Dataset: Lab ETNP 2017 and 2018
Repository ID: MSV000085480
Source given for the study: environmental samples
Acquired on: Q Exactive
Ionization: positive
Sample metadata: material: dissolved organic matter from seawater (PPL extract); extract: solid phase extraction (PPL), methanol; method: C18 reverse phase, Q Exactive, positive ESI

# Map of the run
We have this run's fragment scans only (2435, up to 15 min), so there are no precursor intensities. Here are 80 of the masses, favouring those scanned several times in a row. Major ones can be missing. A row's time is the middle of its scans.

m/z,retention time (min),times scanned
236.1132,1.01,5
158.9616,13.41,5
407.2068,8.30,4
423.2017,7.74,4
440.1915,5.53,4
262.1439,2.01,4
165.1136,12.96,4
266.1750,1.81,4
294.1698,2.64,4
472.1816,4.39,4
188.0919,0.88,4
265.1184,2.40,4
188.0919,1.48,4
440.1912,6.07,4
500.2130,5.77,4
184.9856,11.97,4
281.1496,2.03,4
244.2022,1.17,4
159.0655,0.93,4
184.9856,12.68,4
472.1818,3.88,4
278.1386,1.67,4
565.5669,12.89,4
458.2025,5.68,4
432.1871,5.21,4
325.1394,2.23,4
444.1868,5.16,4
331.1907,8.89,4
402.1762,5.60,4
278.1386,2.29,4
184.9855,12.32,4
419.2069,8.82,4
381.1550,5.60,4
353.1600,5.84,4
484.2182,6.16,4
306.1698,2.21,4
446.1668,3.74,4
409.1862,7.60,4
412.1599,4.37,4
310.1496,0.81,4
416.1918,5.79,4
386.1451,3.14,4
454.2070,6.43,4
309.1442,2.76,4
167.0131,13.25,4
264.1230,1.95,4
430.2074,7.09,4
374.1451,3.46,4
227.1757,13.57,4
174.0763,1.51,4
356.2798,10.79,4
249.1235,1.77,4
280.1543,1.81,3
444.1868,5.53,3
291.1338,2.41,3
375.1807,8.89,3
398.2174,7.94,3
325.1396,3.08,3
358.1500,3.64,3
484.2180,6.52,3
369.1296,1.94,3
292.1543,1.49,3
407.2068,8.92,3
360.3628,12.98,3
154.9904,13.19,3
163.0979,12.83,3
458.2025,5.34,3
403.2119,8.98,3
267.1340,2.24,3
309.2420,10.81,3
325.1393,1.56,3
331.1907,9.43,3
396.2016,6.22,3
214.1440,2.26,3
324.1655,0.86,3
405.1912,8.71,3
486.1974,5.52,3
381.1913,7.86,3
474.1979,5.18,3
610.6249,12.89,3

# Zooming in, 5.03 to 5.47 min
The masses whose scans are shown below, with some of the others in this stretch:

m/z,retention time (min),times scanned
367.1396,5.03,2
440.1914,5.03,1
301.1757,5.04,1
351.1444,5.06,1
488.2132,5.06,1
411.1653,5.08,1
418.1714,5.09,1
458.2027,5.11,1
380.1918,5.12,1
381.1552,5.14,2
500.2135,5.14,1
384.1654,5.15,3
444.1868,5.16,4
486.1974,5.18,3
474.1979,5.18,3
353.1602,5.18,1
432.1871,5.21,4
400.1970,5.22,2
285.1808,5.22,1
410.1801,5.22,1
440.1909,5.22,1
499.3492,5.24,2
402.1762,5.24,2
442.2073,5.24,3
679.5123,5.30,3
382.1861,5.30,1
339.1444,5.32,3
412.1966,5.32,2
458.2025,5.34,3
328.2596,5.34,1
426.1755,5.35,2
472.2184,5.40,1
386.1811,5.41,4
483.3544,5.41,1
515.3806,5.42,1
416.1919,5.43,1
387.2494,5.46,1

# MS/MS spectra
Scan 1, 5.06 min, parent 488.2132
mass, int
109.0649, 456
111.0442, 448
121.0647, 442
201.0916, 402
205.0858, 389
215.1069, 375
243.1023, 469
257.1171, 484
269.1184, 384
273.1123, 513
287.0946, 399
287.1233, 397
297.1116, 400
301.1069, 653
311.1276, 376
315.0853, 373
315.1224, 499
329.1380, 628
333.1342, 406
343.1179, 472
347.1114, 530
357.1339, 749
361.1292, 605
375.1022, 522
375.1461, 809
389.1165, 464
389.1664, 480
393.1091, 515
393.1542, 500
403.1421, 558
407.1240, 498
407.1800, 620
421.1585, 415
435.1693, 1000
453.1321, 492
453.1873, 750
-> The ion is C22H34NO11+.

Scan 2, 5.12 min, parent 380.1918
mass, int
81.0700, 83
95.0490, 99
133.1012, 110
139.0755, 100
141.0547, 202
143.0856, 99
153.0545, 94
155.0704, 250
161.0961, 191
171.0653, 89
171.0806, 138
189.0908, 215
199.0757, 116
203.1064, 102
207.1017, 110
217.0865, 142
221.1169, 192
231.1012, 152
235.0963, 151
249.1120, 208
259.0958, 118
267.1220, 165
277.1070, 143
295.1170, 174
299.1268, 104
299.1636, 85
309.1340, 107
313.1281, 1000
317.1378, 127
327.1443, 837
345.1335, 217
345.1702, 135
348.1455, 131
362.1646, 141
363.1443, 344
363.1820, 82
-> Ion C16H30NO9+, likely [M+NH4]+ of C16H26O9; structure open. Confidence 0.97.
Fragment ions:
m/z 327.1443 C16H23O7+
m/z 313.1281 C15H21O7+
m/z 309.1340 C16H21O6+
m/z 295.1170 C15H19O6+
m/z 277.1070 C15H17O5+
m/z 267.1220 C14H19O5+
m/z 249.1120 C14H17O4+
m/z 235.0963 C13H15O4+
m/z 231.1012 C14H15O3+
m/z 221.1169 C13H17O3+
m/z 217.0865 C13H13O3+
m/z 207.1017 C12H15O3+
m/z 203.1064 C13H15O2+
m/z 199.0757 C13H11O2+
m/z 189.0908 C12H13O2+
m/z 171.0806 C12H11O+
m/z 171.0653 C8H11O4+
m/z 161.0961 C11H13O+
m/z 155.0704 C8H11O3+
m/z 153.0545 C8H9O3+
m/z 143.0856 C11H11+
m/z 141.0547 C7H9O3+
m/z 139.0755 C8H11O2+
m/z 133.1012 C10H13+
m/z 95.0490 C6H7O+
m/z 81.0700 C6H9+

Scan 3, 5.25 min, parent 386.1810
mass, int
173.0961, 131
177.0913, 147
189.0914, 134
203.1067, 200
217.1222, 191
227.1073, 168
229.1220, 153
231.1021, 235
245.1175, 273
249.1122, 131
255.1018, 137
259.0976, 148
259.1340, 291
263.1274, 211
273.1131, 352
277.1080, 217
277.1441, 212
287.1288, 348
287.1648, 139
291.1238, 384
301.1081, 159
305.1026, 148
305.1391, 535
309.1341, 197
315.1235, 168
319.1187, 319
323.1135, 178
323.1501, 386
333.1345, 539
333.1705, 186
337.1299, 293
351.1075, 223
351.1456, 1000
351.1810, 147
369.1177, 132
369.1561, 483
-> Ion C18H28NO8+, likely [M+NH4]+ of C18H24O8; structure open. Confidence 0.99.
Fragment ions:
m/z 369.1561 C18H25O8+
m/z 351.1456 C18H23O7+
m/z 337.1299 C17H21O7+
m/z 333.1345 C18H21O6+
m/z 323.1501 C17H23O6+
m/z 323.1135 C16H19O7+
m/z 319.1187 C17H19O6+
m/z 315.1235 C18H19O5+
m/z 309.1341 C16H21O6+
m/z 305.1391 C17H21O5+
m/z 305.1026 C16H17O6+
m/z 301.1081 C17H17O5+
m/z 291.1238 C16H19O5+
m/z 287.1288 C17H19O4+
m/z 277.1441 C16H21O4+
m/z 277.1080 C15H17O5+
m/z 273.1131 C16H17O4+
m/z 263.1274 C15H19O4+
m/z 259.1340 C16H19O3+
m/z 259.0976 C15H15O4+
m/z 255.1018 C16H15O3+
m/z 249.1122 C14H17O4+
m/z 245.1175 C15H17O3+
m/z 229.1220 C15H17O2+
m/z 227.1073 C15H15O2+
m/z 217.1222 C14H17O2+
m/z 203.1067 C13H15O2+
m/z 189.0914 C12H13O2+
m/z 177.0913 C11H13O2+
m/z 173.0961 C12H13O+

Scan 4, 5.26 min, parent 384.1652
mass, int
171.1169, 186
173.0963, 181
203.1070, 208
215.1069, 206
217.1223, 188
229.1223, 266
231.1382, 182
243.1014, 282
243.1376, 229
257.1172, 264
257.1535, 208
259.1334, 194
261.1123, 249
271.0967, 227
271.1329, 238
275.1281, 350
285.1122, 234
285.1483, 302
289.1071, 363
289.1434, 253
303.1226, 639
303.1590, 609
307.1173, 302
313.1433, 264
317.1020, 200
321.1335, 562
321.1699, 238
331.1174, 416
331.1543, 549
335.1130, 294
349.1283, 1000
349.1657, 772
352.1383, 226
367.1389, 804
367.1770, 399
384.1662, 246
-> The ion is C18H26NO8+. Confidence 1.00.
Fragment ions:
m/z 384.1662 precursor
m/z 367.1389 C18H23O8+
m/z 352.1383 C17H22NO7+
m/z 349.1283 C18H21O7+
m/z 335.1130 C17H19O7+
m/z 331.1174 C18H19O6+
m/z 321.1335 C17H21O6+
m/z 317.1020 C17H17O6+
m/z 307.1173 C16H19O6+
m/z 303.1226 C17H19O5+
m/z 289.1434 C17H21O4+
m/z 289.1071 C16H17O5+
m/z 285.1122 C17H17O4+
m/z 275.1281 C16H19O4+
m/z 271.1329 C17H19O3+
m/z 271.0967 C16H15O4+
m/z 261.1123 C15H17O4+
m/z 259.1334 C16H19O3+
m/z 257.1535 C17H21O2+
m/z 257.1172 C16H17O3+
m/z 243.1376 C16H19O2+
m/z 243.1014 C15H15O3+
m/z 231.1382 C15H19O2+
m/z 229.1223 C15H17O2+
m/z 217.1223 C14H17O2+
m/z 215.1069 C14H15O2+
m/z 203.1070 C13H15O2+
m/z 173.0963 C12H13O+
m/z 171.1169 C13H15+

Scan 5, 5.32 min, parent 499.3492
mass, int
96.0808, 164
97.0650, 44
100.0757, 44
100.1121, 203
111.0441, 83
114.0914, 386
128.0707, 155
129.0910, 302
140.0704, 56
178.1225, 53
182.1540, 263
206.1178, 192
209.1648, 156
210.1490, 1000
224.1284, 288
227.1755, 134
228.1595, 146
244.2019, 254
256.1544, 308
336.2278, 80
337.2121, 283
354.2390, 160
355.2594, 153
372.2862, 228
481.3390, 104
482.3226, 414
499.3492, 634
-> Ion C25H47N4O6+, likely [M+H]+ of C25H46N4O6; structure open. Confidence 1.00. Likely class: Fatty Acyls.
Fragment ions:
m/z 499.3492 precursor
m/z 482.3226 C25H44N3O6+
m/z 481.3390 C25H45N4O5+
m/z 372.2862 C19H38N3O4+
m/z 355.2594 C19H35N2O4+
m/z 354.2390 C18H32N3O4+
m/z 337.2121 C18H29N2O4+
m/z 336.2278 C18H30N3O3+
m/z 256.1544 C13H22NO4+
m/z 244.2019 C12H26N3O2+
m/z 228.1595 C12H22NO3+
m/z 227.1755 C12H23N2O2+
m/z 224.1284 C12H18NO3+
m/z 210.1490 C12H20NO2+
m/z 209.1648 C12H21N2O+
m/z 206.1178 C12H16NO2+
m/z 182.1540 C11H20NO+
m/z 178.1225 C11H16NO+
m/z 140.0704 C7H10NO2+
m/z 129.0910 C7H13O2+
m/z 128.0707 C6H10NO2+
m/z 114.0914 C6H12NO+
m/z 111.0441 C6H7O2+
m/z 100.1121 C6H14N+
m/z 100.0757 C5H10NO+
m/z 97.0650 C6H9O+
m/z 96.0808 C6H10N+

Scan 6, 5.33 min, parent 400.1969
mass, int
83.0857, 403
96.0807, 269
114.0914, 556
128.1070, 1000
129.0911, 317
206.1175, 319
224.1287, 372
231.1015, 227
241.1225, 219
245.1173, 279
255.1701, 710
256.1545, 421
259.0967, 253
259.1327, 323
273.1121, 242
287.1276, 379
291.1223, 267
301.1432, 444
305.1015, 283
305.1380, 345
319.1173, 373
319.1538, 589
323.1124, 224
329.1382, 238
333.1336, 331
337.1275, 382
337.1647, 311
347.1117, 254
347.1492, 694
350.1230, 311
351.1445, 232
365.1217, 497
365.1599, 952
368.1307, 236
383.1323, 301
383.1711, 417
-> The ion is C19H30NO8+. Confidence 1.00.
Fragment ions:
m/z 383.1711 C19H27O8+
m/z 365.1599 C19H25O7+
m/z 351.1445 C18H23O7+
m/z 347.1492 C19H23O6+
m/z 337.1647 C18H25O6+
m/z 337.1275 C17H21O7+
m/z 333.1336 C18H21O6+
m/z 329.1382 C19H21O5+
m/z 323.1124 C16H19O7+
m/z 319.1538 C18H23O5+
m/z 319.1173 C17H19O6+
m/z 305.1380 C17H21O5+
m/z 305.1015 C16H17O6+
m/z 301.1432 C18H21O4+
m/z 291.1223 C16H19O5+
m/z 287.1276 C17H19O4+
m/z 273.1121 C16H17O4+
m/z 259.1327 C16H19O3+
m/z 256.1545 C13H22NO4+
m/z 241.1225 C16H17O2+
m/z 224.1287 C12H18NO3+
m/z 206.1175 C12H16NO2+
m/z 129.0911 C7H13O2+
m/z 83.0857 C6H11+

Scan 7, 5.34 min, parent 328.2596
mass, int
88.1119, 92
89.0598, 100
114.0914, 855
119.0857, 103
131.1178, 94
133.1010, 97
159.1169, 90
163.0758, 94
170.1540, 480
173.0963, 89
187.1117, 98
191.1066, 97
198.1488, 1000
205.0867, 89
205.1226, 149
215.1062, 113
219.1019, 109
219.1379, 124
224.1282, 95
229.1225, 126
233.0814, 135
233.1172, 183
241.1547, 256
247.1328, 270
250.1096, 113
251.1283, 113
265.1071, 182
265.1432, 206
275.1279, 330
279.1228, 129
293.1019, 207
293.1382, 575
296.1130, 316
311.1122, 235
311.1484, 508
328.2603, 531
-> Ion C17H34N3O3+, likely [M+H]+ of C17H33N3O3; structure open. Some main peaks are unassigned, so the spectrum may be mixed.

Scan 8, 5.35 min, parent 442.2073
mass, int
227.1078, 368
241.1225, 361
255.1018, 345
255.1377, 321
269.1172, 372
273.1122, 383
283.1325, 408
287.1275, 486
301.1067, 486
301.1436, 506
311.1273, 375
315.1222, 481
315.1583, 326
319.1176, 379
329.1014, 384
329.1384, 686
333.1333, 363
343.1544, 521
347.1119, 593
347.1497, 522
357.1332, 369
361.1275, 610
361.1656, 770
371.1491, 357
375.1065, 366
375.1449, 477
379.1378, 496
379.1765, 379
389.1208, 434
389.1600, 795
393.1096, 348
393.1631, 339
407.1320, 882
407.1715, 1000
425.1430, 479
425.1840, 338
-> Ion C21H32NO9+, likely [M+NH4]+ of C21H28O9; structure open. Confidence 0.98.
Fragment ions:
m/z 407.1715 C21H27O8+
m/z 389.1600 C21H25O7+
m/z 379.1765 C20H27O7+
m/z 379.1378 C19H23O8+
m/z 375.1449 C20H23O7+
m/z 371.1491 C21H23O6+
m/z 361.1656 C20H25O6+
m/z 361.1275 C19H21O7+
m/z 357.1332 C20H21O6+
m/z 347.1497 C19H23O6+
m/z 347.1119 C18H19O7+
m/z 343.1544 C20H23O5+
m/z 333.1333 C18H21O6+
m/z 329.1384 C19H21O5+
m/z 329.1014 C18H17O6+
m/z 315.1583 C19H23O4+
m/z 315.1222 C18H19O5+
m/z 311.1273 C19H19O4+
m/z 301.1436 C18H21O4+
m/z 283.1325 C18H19O3+
m/z 241.1225 C16H17O2+
m/z 227.1078 C15H15O2+

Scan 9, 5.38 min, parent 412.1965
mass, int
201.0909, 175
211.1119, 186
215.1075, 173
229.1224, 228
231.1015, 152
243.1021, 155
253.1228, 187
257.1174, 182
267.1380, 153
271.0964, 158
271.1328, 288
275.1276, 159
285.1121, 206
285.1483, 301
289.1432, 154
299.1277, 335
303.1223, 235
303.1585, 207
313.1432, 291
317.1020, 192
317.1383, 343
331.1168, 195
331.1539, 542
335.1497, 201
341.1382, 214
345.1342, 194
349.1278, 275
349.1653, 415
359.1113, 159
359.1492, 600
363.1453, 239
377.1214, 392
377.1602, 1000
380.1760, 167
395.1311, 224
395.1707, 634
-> Ion C20H30NO8+, likely [M+NH4]+ of C20H26O8; structure open. Confidence 0.99.
Fragment ions:
m/z 395.1707 C20H27O8+
m/z 377.1602 C20H25O7+
m/z 363.1453 C19H23O7+
m/z 359.1492 C20H23O6+
m/z 349.1653 C19H25O6+
m/z 349.1278 C18H21O7+
m/z 345.1342 C19H21O6+
m/z 341.1382 C20H21O5+
m/z 335.1497 C18H23O6+
m/z 331.1539 C19H23O5+
m/z 331.1168 C18H19O6+
m/z 317.1383 C18H21O5+
m/z 317.1020 C17H17O6+
m/z 313.1432 C19H21O4+
m/z 303.1585 C18H23O4+
m/z 303.1223 C17H19O5+
m/z 299.1277 C18H19O4+
m/z 289.1432 C17H21O4+
m/z 285.1483 C18H21O3+
m/z 285.1121 C17H17O4+
m/z 275.1276 C16H19O4+
m/z 271.1328 C17H19O3+
m/z 267.1380 C18H19O2+
m/z 253.1228 C17H17O2+
m/z 231.1015 C14H15O3+
m/z 229.1224 C15H17O2+
m/z 215.1075 C14H15O2+
m/z 211.1119 C15H15O+
m/z 201.0909 C13H13O2+

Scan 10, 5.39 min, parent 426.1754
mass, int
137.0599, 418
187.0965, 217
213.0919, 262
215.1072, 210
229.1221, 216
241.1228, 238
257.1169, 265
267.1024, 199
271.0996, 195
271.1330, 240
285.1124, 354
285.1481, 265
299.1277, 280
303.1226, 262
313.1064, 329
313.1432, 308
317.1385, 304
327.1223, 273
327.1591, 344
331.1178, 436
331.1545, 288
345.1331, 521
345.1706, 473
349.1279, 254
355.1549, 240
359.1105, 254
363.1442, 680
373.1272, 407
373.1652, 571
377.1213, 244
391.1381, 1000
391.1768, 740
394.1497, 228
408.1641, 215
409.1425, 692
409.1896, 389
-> The ion is C20H28NO9+. Confidence 1.00.
Fragment ions:
m/z 408.1641 C20H26NO8+
m/z 394.1497 C19H24NO8+
m/z 391.1381 C20H23O8+
m/z 377.1213 C19H21O8+
m/z 373.1272 C20H21O7+
m/z 363.1442 C19H23O7+
m/z 349.1279 C18H21O7+
m/z 345.1331 C19H21O6+
m/z 331.1545 C19H23O5+
m/z 331.1178 C18H19O6+
m/z 327.1223 C19H19O5+
m/z 317.1385 C18H21O5+
m/z 313.1432 C19H21O4+
m/z 313.1064 C18H17O5+
m/z 303.1226 C17H19O5+
m/z 299.1277 C18H19O4+
m/z 285.1481 C18H21O3+
m/z 285.1124 C17H17O4+
m/z 271.1330 C17H19O3+
m/z 267.1024 C17H15O3+
m/z 257.1169 C16H17O3+
m/z 241.1228 C16H17O2+
m/z 229.1221 C15H17O2+
m/z 215.1072 C14H15O2+
m/z 213.0919 C14H13O2+
m/z 187.0965 C9H15O4+
m/z 137.0599 C8H9O2+

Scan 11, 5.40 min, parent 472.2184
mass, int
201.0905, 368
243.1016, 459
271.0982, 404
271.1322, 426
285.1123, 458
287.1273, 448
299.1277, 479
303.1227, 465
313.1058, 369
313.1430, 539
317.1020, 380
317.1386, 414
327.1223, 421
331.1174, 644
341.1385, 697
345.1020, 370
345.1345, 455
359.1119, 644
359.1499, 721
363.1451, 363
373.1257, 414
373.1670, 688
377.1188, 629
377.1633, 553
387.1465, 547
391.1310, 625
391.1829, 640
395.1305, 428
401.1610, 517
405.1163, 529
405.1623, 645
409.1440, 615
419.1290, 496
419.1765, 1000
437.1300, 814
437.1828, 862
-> The ion is C22H34NO10+.

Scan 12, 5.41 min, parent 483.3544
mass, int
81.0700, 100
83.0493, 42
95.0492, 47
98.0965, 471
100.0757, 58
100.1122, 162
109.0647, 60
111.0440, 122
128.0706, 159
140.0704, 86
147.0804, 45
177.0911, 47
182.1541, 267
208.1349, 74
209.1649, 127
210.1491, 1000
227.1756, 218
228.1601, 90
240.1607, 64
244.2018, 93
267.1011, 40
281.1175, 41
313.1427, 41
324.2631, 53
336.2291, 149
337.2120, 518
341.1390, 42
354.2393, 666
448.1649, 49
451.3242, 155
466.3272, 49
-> Ion C25H47N4O5+, likely [M+H]+ of C25H46N4O5; structure open. Confidence 0.87.
Fragment ions:
m/z 466.3272 C25H44N3O5+
m/z 354.2393 C18H32N3O4+
m/z 337.2120 C18H29N2O4+
m/z 336.2291 C18H30N3O3+
m/z 324.2631 C18H34N3O2+
m/z 244.2018 C12H26N3O2+
m/z 228.1601 C12H22NO3+
m/z 227.1756 C12H23N2O2+
m/z 210.1491 C12H20NO2+
m/z 209.1649 C12H21N2O+
m/z 182.1541 C11H20NO+
m/z 177.0911 C11H13O2+
m/z 147.0804 C10H11O+
m/z 140.0704 C7H10NO2+
m/z 128.0706 C6H10NO2+
m/z 111.0440 C6H7O2+
m/z 109.0647 C7H9O+
m/z 100.1122 C6H14N+
m/z 100.0757 C5H10NO+
m/z 98.0965 C6H12N+
m/z 95.0492 C6H7O+
m/z 83.0493 C5H7O+
m/z 81.0700 C6H9+

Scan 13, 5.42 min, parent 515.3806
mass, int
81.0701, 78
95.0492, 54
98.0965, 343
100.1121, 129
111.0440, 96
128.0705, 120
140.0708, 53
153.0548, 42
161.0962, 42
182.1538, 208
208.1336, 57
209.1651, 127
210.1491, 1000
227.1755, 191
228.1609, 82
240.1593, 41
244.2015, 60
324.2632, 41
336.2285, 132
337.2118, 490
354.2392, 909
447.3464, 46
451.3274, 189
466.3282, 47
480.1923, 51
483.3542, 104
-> Precursor loses CH4O to 483.3542. Small ions: 140.0708 C7H10NO2+, 111.0440 C6H7O2+, 100.1121 C6H14N+, 98.0965 C6H12N+, 95.0492 C6H7O+, 81.0701 C6H9+. Formula candidates: C26H51N4O6+ 0.09. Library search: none.

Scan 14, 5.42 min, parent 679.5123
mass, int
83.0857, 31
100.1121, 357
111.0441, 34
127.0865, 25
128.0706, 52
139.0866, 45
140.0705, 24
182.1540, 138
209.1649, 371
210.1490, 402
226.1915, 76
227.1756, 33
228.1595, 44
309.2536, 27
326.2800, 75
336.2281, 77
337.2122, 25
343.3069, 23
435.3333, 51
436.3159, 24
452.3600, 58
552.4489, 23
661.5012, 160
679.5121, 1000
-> Tentatively O=C1CCCCC(=O)NCCCCCCNC(=O)CCCCC(=O)NCCCCCCNC(=O)CCCCC(=O)NCCCCCCN1 or a related isomer (C36H66N6O6, [M+H]+). Confidence 0.51. Likely class: Lactams.
Fragment ions:
m/z 679.5121 precursor
m/z 661.5012 C36H65N6O5+
m/z 552.4489 C30H58N5O4+
m/z 452.3600 C24H46N5O3+
m/z 436.3159 C24H42N3O4+
m/z 435.3333 C24H43N4O3+
m/z 343.3069 C18H39N4O2+
m/z 336.2281 C18H30N3O3+
m/z 326.2800 C18H36N3O2+
m/z 309.2536 C18H33N2O2+
m/z 228.1595 C12H22NO3+
m/z 227.1756 C12H23N2O2+
m/z 226.1915 C12H24N3O+
m/z 210.1490 C12H20NO2+
m/z 209.1649 C12H21N2O+
m/z 182.1540 C11H20NO+
m/z 140.0705 C7H10NO2+
m/z 139.0866 C7H11N2O+
m/z 128.0706 C6H10NO2+
m/z 127.0865 C6H11N2O+
m/z 111.0441 C6H7O2+
m/z 100.1121 C6H14N+
m/z 83.0857 C6H11+
Possible structures for C36H66N6O6 [M+H]+ (probability):
O=C1CCCCC(=O)NCCCCCCNC(=O)CCCCC(=O)NCCCCCCNC(=O)CCCCC(=O)NCCCCCCN1 0.35
other 0.65

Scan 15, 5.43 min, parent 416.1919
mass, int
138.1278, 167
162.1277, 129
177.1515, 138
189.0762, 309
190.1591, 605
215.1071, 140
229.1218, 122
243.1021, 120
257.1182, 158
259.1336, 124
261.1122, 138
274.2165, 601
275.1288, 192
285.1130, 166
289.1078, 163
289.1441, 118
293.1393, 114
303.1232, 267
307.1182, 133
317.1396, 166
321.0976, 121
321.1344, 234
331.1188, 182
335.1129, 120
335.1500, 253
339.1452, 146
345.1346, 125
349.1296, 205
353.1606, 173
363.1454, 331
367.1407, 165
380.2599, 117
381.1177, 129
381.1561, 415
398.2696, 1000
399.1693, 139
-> The ion is C19H30NO9+. Confidence 0.99.
Fragment ions:
m/z 381.1561 C19H25O8+
m/z 363.1454 C19H23O7+
m/z 353.1606 C18H25O7+
m/z 349.1296 C18H21O7+
m/z 345.1346 C19H21O6+
m/z 339.1452 C17H23O7+
m/z 335.1500 C18H23O6+
m/z 335.1129 C17H19O7+
m/z 331.1188 C18H19O6+
m/z 321.1344 C17H21O6+
m/z 321.0976 C16H17O7+
m/z 317.1396 C18H21O5+
m/z 307.1182 C16H19O6+
m/z 303.1232 C17H19O5+
m/z 293.1393 C16H21O5+
m/z 289.1441 C17H21O4+
m/z 289.1078 C16H17O5+
m/z 285.1130 C17H17O4+
m/z 275.1288 C16H19O4+
m/z 259.1336 C16H19O3+
m/z 257.1182 C16H17O3+
m/z 215.1071 C14H15O2+
m/z 190.1591 C13H20N+
m/z 189.0762 C8H13O5+
m/z 177.1515 C12H19N+•
m/z 162.1277 C11H16N+

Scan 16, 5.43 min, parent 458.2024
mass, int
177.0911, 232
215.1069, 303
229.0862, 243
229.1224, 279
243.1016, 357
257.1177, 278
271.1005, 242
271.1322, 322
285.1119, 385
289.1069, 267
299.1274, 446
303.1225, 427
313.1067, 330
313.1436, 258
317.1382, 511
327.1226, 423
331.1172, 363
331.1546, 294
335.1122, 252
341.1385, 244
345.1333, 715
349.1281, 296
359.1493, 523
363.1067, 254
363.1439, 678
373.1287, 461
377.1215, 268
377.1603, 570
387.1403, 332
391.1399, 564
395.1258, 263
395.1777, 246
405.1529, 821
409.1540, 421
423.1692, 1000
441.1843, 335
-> The ion is C21H32NO10+. Confidence 0.99.
Fragment ions:
m/z 405.1529 C21H25O8+
m/z 391.1399 C20H23O8+
m/z 377.1603 C20H25O7+
m/z 377.1215 C19H21O8+
m/z 373.1287 C20H21O7+
m/z 363.1439 C19H23O7+
m/z 363.1067 C18H19O8+
m/z 359.1493 C20H23O6+
m/z 349.1281 C18H21O7+
m/z 345.1333 C19H21O6+
m/z 341.1385 C20H21O5+
m/z 331.1546 C19H23O5+
m/z 331.1172 C18H19O6+
m/z 327.1226 C19H19O5+
m/z 317.1382 C18H21O5+
m/z 313.1436 C19H21O4+
m/z 313.1067 C18H17O5+
m/z 299.1274 C18H19O4+
m/z 243.1016 C15H15O3+
m/z 229.1224 C15H17O2+
m/z 229.0862 C14H13O3+
m/z 215.1069 C14H15O2+
m/z 177.0911 C11H13O2+

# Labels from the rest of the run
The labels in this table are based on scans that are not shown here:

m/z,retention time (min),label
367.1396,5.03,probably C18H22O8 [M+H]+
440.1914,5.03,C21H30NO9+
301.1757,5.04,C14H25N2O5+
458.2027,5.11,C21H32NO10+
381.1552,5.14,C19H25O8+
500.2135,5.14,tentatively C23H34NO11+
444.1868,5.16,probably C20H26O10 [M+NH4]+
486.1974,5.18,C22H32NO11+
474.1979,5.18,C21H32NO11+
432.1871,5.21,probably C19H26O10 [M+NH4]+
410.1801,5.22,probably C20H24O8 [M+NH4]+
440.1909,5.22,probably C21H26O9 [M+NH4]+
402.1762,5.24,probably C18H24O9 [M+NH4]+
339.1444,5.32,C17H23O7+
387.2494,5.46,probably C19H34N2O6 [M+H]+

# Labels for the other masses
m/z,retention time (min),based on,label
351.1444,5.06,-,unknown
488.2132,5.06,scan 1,probably C22H34NO11+
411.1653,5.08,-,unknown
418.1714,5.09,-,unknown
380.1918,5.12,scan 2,probably C16H26O9 [M+NH4]+
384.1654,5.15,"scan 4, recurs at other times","C18H26NO8+ (perhaps background, or a peak's tail)"
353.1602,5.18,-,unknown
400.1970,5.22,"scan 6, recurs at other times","C19H30NO8+ (perhaps background, or a peak's tail)"
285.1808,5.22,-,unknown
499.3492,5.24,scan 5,probably C25H46N4O6 [M+H]+
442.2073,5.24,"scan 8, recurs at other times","probably C21H28O9 [M+NH4]+ (perhaps background, or a peak's tail)"
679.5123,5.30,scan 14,"tentatively O=C1CCCCC(=O)NCCCCCCNC(=O)CCCCC(=O)NCCCCCCNC(=O)CCCCC(=O)NCCCCCCN1 or an isomer, C36H66N6O6 [M+H]+, usually a lab contaminant"
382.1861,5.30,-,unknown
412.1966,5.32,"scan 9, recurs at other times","probably C20H26O8 [M+NH4]+ (perhaps background, or a peak's tail)"
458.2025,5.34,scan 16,C21H32NO10+
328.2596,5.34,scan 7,probably C17H33N3O3 [M+H]+ (the spectrum may be mixed)
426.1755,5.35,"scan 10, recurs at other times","C20H28NO9+ (perhaps background, or a peak's tail)"
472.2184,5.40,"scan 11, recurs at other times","probably C22H34NO10+ (perhaps background, or a peak's tail)"
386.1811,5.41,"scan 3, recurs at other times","probably C18H24O8 [M+NH4]+ (perhaps background, or a peak's tail)"
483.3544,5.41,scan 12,probably C25H46N4O5 [M+H]+
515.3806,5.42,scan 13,unknown
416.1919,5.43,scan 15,C19H30NO9+